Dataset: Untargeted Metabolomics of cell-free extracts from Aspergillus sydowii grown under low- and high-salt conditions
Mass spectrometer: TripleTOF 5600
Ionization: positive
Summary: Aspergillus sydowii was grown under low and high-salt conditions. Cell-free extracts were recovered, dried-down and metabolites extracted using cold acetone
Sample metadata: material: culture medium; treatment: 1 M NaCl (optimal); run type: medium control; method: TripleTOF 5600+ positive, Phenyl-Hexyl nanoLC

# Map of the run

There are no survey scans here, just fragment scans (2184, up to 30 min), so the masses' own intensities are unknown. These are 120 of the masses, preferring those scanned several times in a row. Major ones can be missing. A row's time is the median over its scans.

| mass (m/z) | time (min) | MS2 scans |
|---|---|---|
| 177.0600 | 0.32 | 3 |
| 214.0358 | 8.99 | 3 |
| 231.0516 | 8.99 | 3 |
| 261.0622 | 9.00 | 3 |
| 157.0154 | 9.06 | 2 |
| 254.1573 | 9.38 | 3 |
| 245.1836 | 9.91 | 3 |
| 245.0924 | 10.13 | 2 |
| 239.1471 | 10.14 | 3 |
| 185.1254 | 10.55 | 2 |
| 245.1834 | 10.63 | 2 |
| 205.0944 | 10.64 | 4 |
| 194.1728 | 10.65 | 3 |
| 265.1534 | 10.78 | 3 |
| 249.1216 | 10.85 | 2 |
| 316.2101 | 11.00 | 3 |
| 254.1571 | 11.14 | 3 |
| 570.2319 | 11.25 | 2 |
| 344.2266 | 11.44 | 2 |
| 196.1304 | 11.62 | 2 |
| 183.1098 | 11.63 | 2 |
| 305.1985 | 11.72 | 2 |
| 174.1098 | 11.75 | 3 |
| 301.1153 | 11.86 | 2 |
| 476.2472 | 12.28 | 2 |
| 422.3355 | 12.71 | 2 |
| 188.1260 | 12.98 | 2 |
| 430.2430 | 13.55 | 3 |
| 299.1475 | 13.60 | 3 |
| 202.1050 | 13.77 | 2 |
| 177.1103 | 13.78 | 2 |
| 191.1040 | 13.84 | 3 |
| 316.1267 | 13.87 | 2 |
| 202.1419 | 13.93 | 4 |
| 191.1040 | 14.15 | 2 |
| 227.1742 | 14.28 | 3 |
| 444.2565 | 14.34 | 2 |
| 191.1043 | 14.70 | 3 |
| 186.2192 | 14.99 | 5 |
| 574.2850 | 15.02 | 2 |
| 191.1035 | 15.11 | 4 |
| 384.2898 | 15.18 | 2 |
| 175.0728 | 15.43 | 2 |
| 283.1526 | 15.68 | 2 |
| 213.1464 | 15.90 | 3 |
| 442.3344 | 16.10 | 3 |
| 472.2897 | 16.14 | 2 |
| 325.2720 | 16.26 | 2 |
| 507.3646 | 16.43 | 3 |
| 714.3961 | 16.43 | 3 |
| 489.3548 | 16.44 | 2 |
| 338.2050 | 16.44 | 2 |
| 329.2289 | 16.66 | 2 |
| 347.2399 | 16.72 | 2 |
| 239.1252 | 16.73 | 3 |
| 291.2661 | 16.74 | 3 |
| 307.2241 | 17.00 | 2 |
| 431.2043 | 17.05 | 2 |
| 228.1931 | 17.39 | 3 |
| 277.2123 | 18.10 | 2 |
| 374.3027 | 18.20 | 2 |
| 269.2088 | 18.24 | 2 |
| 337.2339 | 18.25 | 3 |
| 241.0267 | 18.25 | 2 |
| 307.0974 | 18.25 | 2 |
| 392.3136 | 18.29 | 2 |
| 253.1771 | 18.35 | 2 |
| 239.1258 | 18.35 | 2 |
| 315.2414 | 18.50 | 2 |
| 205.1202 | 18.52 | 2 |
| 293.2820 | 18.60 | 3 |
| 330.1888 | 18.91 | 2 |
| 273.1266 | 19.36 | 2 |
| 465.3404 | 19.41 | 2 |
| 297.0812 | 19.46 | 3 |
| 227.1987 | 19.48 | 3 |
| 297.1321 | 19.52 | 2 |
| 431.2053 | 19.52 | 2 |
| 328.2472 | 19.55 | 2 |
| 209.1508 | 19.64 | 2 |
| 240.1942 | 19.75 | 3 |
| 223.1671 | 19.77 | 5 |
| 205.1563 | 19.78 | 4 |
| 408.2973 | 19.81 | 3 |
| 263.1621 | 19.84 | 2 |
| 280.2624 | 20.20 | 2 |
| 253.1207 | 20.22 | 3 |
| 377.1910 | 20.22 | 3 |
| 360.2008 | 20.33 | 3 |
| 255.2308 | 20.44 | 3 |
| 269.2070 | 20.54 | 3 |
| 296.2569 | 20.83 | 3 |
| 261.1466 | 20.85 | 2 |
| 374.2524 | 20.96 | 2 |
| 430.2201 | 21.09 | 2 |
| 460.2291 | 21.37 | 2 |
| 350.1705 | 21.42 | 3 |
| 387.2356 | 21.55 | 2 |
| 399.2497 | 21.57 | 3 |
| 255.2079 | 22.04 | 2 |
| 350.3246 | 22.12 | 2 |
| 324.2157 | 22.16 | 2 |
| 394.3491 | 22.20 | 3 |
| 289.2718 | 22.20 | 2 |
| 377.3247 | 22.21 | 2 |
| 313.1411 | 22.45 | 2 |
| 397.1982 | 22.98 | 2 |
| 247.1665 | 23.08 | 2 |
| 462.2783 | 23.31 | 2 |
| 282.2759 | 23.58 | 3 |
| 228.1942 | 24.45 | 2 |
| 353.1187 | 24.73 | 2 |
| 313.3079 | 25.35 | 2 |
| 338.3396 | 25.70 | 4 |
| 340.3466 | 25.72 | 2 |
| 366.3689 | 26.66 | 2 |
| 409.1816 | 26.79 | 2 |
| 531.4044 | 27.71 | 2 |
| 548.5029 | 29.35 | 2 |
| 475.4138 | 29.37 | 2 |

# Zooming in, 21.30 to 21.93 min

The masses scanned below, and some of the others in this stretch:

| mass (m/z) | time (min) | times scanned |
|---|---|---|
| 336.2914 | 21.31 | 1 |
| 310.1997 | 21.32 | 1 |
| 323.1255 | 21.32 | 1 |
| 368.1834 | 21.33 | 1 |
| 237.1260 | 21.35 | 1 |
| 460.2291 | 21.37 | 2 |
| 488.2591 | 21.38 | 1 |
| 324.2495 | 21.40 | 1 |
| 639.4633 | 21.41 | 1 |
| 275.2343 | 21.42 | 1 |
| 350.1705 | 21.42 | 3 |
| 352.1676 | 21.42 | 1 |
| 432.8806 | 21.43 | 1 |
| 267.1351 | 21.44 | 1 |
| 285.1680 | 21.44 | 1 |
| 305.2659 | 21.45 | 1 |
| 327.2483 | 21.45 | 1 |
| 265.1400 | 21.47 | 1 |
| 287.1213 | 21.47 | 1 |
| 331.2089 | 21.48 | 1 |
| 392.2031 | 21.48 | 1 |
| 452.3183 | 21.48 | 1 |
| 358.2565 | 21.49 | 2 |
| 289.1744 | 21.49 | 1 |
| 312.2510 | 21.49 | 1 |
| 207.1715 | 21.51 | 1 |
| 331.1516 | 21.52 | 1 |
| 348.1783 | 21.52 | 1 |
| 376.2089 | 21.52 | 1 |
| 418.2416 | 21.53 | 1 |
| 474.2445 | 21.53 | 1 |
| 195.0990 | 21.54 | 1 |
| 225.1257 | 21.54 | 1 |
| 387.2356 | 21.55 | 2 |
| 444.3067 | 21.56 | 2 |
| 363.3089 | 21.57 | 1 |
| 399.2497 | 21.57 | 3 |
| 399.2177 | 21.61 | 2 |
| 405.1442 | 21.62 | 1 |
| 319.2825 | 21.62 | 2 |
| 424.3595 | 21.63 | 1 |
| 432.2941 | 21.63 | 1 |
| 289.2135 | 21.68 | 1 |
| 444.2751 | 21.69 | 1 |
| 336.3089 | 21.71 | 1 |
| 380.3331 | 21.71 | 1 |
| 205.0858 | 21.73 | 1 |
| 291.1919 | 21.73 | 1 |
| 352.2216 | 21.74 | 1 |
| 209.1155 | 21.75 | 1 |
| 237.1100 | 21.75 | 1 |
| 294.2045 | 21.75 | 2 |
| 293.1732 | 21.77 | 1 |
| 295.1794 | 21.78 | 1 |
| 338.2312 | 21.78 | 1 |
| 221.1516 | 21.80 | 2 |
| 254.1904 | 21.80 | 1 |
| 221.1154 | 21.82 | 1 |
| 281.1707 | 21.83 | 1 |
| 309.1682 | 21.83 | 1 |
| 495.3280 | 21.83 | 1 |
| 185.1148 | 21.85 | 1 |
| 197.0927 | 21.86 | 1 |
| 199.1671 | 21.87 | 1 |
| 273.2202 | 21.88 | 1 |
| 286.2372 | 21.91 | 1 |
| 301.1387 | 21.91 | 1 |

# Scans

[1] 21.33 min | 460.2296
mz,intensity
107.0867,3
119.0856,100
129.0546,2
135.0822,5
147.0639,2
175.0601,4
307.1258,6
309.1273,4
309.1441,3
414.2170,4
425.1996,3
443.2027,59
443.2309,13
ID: Formula only (level 4): C24H31N5O3, [M+Na]+.
Fragment ions:
  m/z 443.2027 C24H28N4NaO3+ (NH3 lost)
  m/z 307.1258 C22H15N2+
  m/z 135.0822 C9H11O+
  m/z 119.0856 C9H11+

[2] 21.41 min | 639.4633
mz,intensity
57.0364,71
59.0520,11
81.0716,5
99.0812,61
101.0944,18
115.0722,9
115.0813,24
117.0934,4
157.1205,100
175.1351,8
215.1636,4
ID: Ion formula probably C33H67O11+. This ion alone may not settle the call. Much of the strong signal is not assigned to this ion.

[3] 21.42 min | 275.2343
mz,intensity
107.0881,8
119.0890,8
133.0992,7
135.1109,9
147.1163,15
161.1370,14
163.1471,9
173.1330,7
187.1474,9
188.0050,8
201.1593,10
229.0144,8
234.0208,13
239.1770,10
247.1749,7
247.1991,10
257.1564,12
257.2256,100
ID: Ion formula C19H31O+; adduct and structure open. Confidence 0.94.
Candidates for C19H30O [M+H]+, with the chance of each:
  (5alpha)-androstan-17-one, CC12CCC3C(CCC4CCCCC43C)C1CCC2=O 0.06
  CC12CCCC1C1CCC3C(=O)CCCC3(C)C1CC2 0.05
  none of these 0.89
Fragment ions:
  m/z 257.2256 C19H29+ (H2O lost)
  m/z 187.1474 C14H19+ (C5H12O lost)
  m/z 173.1330 C13H17+
  m/z 163.1471 C12H19+
  m/z 147.1163 C11H15+

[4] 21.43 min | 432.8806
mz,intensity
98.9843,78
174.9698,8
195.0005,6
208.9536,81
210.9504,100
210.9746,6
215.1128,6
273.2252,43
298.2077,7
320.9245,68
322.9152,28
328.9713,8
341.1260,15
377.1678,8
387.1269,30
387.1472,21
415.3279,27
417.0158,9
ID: Likely inorganic or metal-containing ion. Confidence 0.80.

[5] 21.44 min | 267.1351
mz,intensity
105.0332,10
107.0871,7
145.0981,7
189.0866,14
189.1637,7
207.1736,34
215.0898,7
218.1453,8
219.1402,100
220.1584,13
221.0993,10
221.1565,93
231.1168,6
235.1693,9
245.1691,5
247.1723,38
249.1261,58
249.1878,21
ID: Mass differences fit H2O to 249.1261. Small ions: 107.0871 C8H11+.

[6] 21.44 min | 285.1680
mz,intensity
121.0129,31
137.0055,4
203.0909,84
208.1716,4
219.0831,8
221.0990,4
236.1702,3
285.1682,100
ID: Tentative formulas, best first: C15H25O5+ 0.61. The first would be C15H24O5 as [M+H]+. If C15H25O5+: assigned product ions: 203.0909 C9H15O5+, 121.0129 C3H5O5+.

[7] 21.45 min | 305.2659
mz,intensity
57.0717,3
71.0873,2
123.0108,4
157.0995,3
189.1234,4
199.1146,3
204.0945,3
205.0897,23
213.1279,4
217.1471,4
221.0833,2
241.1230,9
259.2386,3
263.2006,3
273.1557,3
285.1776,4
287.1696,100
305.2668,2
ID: Ion formula probably C17H37O4+. A better scan would help confirm this. Much of the strong signal is not assigned to this ion.

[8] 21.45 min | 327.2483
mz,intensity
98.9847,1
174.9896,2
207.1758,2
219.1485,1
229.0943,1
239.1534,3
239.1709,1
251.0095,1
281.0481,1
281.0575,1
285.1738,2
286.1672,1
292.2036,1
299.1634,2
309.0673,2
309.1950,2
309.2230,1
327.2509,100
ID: Ion formula probably C17H36NaO4+. This ion alone may not settle the call.

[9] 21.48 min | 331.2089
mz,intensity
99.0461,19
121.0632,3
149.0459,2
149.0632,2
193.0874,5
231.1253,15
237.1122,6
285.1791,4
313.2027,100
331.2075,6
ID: Mass differences fit H2O to 313.2027. Small ions: 99.0461 C5H7O2+.

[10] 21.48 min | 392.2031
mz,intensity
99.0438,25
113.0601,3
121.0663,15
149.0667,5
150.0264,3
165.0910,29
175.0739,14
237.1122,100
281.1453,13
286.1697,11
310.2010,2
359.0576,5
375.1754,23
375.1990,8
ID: C21H30NO6+; most likely C21H26O6 as [M+NH4]+. No structure assigned. Confidence 0.96.
Candidates for C21H26O6 [M+NH4]+, with the chance of each:
  O=C(CCOCCOc1ccccc1)OCCOCCOc1ccccc1 (in silico) 0.15
  none of these 0.85
Fragment ions:
  m/z 237.1122 C13H17O4+
  m/z 165.0910 C10H13O2+
  m/z 121.0663 C8H9O+
  m/z 99.0438 C5H7O2+

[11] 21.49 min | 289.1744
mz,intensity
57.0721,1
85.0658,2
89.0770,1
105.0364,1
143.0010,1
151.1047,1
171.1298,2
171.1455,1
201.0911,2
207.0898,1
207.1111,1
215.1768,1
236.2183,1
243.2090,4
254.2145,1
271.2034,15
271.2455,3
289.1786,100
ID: Ion formula probably C16H26NaO3+. This ion alone may not settle the call.

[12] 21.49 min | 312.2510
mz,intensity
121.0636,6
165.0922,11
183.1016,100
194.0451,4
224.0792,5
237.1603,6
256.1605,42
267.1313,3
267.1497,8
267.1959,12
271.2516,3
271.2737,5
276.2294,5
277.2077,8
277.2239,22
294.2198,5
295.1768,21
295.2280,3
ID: Ion formula C18H34NO3+; adduct and structure open. Confidence 0.94.
Fragment ions:
  m/z 267.1959 C16H27O3+ (C2H7N lost)
  m/z 183.1016 C10H15O3+
  m/z 165.0922 C10H13O2+
  m/z 121.0636 C8H9O+

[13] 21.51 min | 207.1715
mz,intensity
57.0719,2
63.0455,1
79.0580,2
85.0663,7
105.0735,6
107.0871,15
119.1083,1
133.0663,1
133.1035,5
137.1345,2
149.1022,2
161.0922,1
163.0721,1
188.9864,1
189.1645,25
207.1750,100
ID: Tentative formulas, best first: C14H23O+ 0.90. If C14H23O+: fragments: 189.1645 C14H21+, 137.1345 C10H17+, 107.0871 C8H11+, 85.0663 C5H9O+.

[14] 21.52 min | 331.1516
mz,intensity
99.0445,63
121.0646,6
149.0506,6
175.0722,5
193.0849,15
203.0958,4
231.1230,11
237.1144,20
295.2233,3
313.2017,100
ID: C19H23O5+; most likely C19H22O5 as [M+H]+. No structure assigned. Confidence 0.97.
Candidates for C19H22O5 [M+H]+, with the chance of each:
  O=C(CCOCCOc1ccccc1)OCCOc1ccccc1 (in silico) 0.21
  none of these 0.79
Fragment ions:
  m/z 237.1144 C13H17O4+ (C6H6O lost)
  m/z 231.1230 C11H19O5+
  m/z 193.0849 C11H13O3+
  m/z 121.0646 C8H9O+
  m/z 99.0445 C5H7O2+

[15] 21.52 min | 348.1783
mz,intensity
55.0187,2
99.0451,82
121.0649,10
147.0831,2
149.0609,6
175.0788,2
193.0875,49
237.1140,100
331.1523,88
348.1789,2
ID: Appears at about the same time as scan 14, and the two masses fit one molecule, C19H22O5, as [M+H]+ there and [M+NH4]+ here. That would make the ion C19H26NO5+.
Candidates for C19H22O5 [M+NH4]+, with the chance of each:
  O=C(CCOCCOc1ccccc1)OCCOc1ccccc1 (in silico) 0.19
  none of these 0.81
Fragment ions:
  m/z 348.1789 precursor
  m/z 331.1523 C19H23O5+ (NH3 lost)
  m/z 237.1140 C13H17O4+
  m/z 193.0875 C11H13O3+
  m/z 149.0609 C9H9O2+
  m/z 121.0649 C8H9O+
  m/z 99.0451 C5H7O2+

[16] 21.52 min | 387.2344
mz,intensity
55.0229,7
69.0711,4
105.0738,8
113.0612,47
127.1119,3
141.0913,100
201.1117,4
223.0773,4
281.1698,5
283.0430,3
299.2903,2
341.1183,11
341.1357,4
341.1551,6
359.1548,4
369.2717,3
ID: Ion formula probably C20H35O7+. This ion alone may not settle the call. Confidence 0.63.
Fragment ions:
  m/z 141.0913 C8H13O2+
  m/z 113.0612 C6H9O2+

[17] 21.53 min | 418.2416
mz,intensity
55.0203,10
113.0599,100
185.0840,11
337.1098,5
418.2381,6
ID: C20H36NO8+; most likely C20H32O8 as [M+NH4]+. No structure assigned. Confidence 0.82.
Fragment ions:
  m/z 113.0599 C6H9O2+

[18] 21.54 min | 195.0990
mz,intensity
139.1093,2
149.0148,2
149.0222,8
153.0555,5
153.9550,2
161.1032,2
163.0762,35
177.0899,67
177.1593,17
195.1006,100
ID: Ion formula probably C11H15O3+. Confidence 0.61.
Fragment ions:
  m/z 195.1006 precursor
  m/z 177.0899 C11H13O2+ (H2O lost)
  m/z 163.0762 C10H11O2+ (CH4O lost)
  m/z 153.0555 C8H9O3+ (C3H6 lost)

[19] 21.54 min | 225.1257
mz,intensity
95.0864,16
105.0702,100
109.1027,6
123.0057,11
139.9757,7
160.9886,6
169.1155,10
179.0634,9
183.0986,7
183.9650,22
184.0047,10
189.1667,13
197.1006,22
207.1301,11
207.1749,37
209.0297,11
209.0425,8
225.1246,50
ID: Small ions: 109.1027 C8H13+, 95.0864 C7H11+.

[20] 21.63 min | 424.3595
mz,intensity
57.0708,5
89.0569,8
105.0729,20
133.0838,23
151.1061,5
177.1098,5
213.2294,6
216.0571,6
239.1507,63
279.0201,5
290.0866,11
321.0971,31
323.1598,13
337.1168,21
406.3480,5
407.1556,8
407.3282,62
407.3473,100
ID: Ion formula probably C22H50NO6+.

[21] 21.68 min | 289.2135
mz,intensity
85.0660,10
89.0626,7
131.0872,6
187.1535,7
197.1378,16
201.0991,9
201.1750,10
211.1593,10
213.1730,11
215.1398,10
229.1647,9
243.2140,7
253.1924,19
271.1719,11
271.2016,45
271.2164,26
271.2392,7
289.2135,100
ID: Unassigned.

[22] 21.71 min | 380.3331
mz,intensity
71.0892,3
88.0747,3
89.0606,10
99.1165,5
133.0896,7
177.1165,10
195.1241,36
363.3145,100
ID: [M+NH4]+ of C20H42O5; probably 3,6,9,12-Tetraoxatetracosan-1-ol, CCCCCCCCCCCCOCCOCCOCCOCCO or a near isomer. Confidence 0.72. Class: Organooxygen compounds.
Fragment ions:
  m/z 363.3145 C20H43O5+ (NH3 lost)
  m/z 195.1241 C8H19O5+
  m/z 99.1165 C7H15+

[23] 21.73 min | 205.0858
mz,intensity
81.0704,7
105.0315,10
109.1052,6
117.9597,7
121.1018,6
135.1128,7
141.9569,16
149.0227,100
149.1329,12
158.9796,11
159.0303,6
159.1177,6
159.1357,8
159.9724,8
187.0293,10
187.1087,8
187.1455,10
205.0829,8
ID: Ion formula probably C12H13O3+. A better scan would help confirm this. Confidence 0.81.
Fragment ions:
  m/z 149.0227 C8H5O3+ (C4H8 lost)
  m/z 121.1018 C9H13+ (C3O3 lost)
  m/z 81.0704 C6H9+

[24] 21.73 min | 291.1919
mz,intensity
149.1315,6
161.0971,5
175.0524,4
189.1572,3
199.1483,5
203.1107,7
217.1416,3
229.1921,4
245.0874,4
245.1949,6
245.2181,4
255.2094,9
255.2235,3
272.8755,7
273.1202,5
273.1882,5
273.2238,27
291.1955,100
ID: Ion formula C16H28NaO3+; adduct and structure open. This ion alone may not settle the call.

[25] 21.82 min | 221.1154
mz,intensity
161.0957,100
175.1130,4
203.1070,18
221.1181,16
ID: Ion formula C13H17O3+; adduct and structure open. Confidence 1.00.
Fragment ions:
  m/z 221.1181 precursor
  m/z 203.1070 C13H15O2+ (H2O lost)
  m/z 175.1130 C12H15O+ (CH2O2 lost)
  m/z 161.0957 C11H13O+ (C2H4O2 lost)

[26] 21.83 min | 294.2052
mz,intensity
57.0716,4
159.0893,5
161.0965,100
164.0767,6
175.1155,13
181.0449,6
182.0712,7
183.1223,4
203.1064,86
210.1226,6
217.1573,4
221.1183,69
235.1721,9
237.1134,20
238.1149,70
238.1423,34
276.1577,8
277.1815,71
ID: Ion formula C17H28NO3+; adduct and structure open. Confidence 1.00.
Fragment ions:
  m/z 277.1815 C17H25O3+ (NH3 lost)
  m/z 238.1423 C13H20NO3+ (C4H8 lost)
  m/z 235.1721 C15H23O2+ (C2H5NO lost)
  m/z 221.1183 C13H17O3+ (C4H11N lost)
  m/z 161.0965 C11H13O+
  m/z 57.0716 C4H9+

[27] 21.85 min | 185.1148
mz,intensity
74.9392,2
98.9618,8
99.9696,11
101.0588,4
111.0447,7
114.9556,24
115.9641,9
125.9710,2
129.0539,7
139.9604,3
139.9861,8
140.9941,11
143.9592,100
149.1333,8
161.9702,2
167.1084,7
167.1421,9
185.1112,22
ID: Ion formula probably C10H17O3+. This spectrum alone may not be enough to confirm it. Much of the strong signal is not assigned to this ion.

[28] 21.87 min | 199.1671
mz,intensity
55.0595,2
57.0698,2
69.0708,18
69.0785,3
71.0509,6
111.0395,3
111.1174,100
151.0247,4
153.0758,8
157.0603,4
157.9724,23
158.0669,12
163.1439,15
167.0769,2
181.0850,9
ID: Ion formula C12H23O2+; adduct and structure open. A better scan would help confirm this. Confidence 0.91.
Fragment ions:
  m/z 111.1174 C8H15+ (C4H8O2 lost)
  m/z 71.0509 C4H7O+
  m/z 69.0708 C5H9+

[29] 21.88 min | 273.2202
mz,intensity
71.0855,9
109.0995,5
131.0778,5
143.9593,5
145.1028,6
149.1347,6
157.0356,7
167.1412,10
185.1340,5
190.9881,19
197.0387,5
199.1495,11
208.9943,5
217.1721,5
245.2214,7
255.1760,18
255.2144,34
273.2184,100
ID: Ion formula probably C19H29O+.

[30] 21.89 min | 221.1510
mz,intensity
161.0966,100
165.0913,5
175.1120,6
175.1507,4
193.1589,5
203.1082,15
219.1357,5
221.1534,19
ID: Ion formula C14H21O2+; adduct and structure open. Confidence 1.00.
Fragment ions:
  m/z 221.1534 precursor
  m/z 193.1589 C13H21O+ (CO lost)
  m/z 175.1120 C12H15O+ (C2H6O lost)
  m/z 165.0913 C10H13O2+ (C4H8 lost)
  m/z 161.0966 C11H13O+ (C3H8O lost)

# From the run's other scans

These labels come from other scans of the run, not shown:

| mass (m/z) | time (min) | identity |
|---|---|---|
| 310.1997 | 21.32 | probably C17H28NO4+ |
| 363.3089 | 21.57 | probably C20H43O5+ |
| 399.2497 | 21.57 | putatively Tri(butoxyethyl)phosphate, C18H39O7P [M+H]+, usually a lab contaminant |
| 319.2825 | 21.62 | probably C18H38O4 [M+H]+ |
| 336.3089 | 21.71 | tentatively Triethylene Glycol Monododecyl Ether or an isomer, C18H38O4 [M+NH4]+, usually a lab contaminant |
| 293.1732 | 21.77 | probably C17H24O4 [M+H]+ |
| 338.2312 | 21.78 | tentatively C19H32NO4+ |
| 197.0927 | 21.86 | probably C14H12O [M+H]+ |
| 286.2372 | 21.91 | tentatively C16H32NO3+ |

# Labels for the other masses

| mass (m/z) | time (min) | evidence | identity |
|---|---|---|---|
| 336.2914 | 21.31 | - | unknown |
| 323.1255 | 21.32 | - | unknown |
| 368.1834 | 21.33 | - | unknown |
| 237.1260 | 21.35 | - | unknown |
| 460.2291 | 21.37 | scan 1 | probably C24H31N5O3 [M+Na]+ |
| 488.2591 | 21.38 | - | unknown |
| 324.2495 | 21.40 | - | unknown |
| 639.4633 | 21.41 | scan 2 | tentatively C33H67O11+ (the spectrum may be mixed) |
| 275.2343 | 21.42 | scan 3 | C19H31O+ |
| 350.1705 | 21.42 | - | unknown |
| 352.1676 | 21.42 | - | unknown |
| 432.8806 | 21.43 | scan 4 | probably an inorganic or metal-containing ion |
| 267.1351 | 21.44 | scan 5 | unknown |
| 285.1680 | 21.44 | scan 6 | unknown |
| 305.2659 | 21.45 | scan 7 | tentatively C17H37O4+ (the spectrum may be mixed) |
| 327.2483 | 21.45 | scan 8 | tentatively C17H36NaO4+ |
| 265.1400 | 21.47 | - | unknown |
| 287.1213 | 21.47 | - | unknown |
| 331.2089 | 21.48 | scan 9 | unknown |
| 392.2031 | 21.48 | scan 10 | probably C21H26O6 [M+NH4]+ |
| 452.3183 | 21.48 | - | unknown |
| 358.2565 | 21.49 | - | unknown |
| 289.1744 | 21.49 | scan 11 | tentatively C16H26NaO3+ |
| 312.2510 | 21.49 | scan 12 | C18H34NO3+ |
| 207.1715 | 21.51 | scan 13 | unknown |
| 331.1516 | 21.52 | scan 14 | probably C19H22O5 [M+H]+ |
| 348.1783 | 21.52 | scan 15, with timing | probably [M+NH4]+ of the molecule that gives 331.1516 (C19H22O5) |
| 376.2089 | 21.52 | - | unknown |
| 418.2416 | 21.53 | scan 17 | probably C20H32O8 [M+NH4]+ |
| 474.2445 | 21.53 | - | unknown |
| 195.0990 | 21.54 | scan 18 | tentatively C11H15O3+ |
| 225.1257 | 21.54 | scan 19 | unknown |
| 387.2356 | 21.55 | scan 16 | tentatively C20H35O7+ |
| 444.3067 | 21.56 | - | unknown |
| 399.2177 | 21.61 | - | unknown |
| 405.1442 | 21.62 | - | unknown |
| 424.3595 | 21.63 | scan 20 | tentatively C22H50NO6+ |
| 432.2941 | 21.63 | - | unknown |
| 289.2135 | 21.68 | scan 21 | unknown |
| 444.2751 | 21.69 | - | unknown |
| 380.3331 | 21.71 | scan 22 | likely 3,6,9,12-Tetraoxatetracosan-1-ol or an isomer, C20H42O5 [M+NH4]+, usually a lab contaminant |
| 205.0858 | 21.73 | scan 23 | tentatively C12H13O3+ |
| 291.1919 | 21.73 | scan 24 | probably C16H28NaO3+ |
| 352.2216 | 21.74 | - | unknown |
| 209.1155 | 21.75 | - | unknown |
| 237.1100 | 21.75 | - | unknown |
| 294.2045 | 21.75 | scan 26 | C17H28NO3+ |
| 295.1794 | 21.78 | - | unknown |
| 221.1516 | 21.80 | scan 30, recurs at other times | C14H21O2+ (perhaps background, or a peak's tail) |
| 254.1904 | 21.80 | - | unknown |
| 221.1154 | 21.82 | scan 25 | C13H17O3+ |
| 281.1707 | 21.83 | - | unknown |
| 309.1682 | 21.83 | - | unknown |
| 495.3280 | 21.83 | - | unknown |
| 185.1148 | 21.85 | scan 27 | tentatively C10H17O3+ (the spectrum may be mixed) |
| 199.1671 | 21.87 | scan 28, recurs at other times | probably C12H23O2+ (perhaps background, or a peak's tail) |
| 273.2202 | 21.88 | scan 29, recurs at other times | tentatively C19H29O+ (perhaps background, or a peak's tail) |
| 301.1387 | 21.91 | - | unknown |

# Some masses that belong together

- At 21.52 min, 2 masses probably come from one molecule, C19H22O5: 331.1516 [M+H]+ and 348.1783 [M+NH4]+.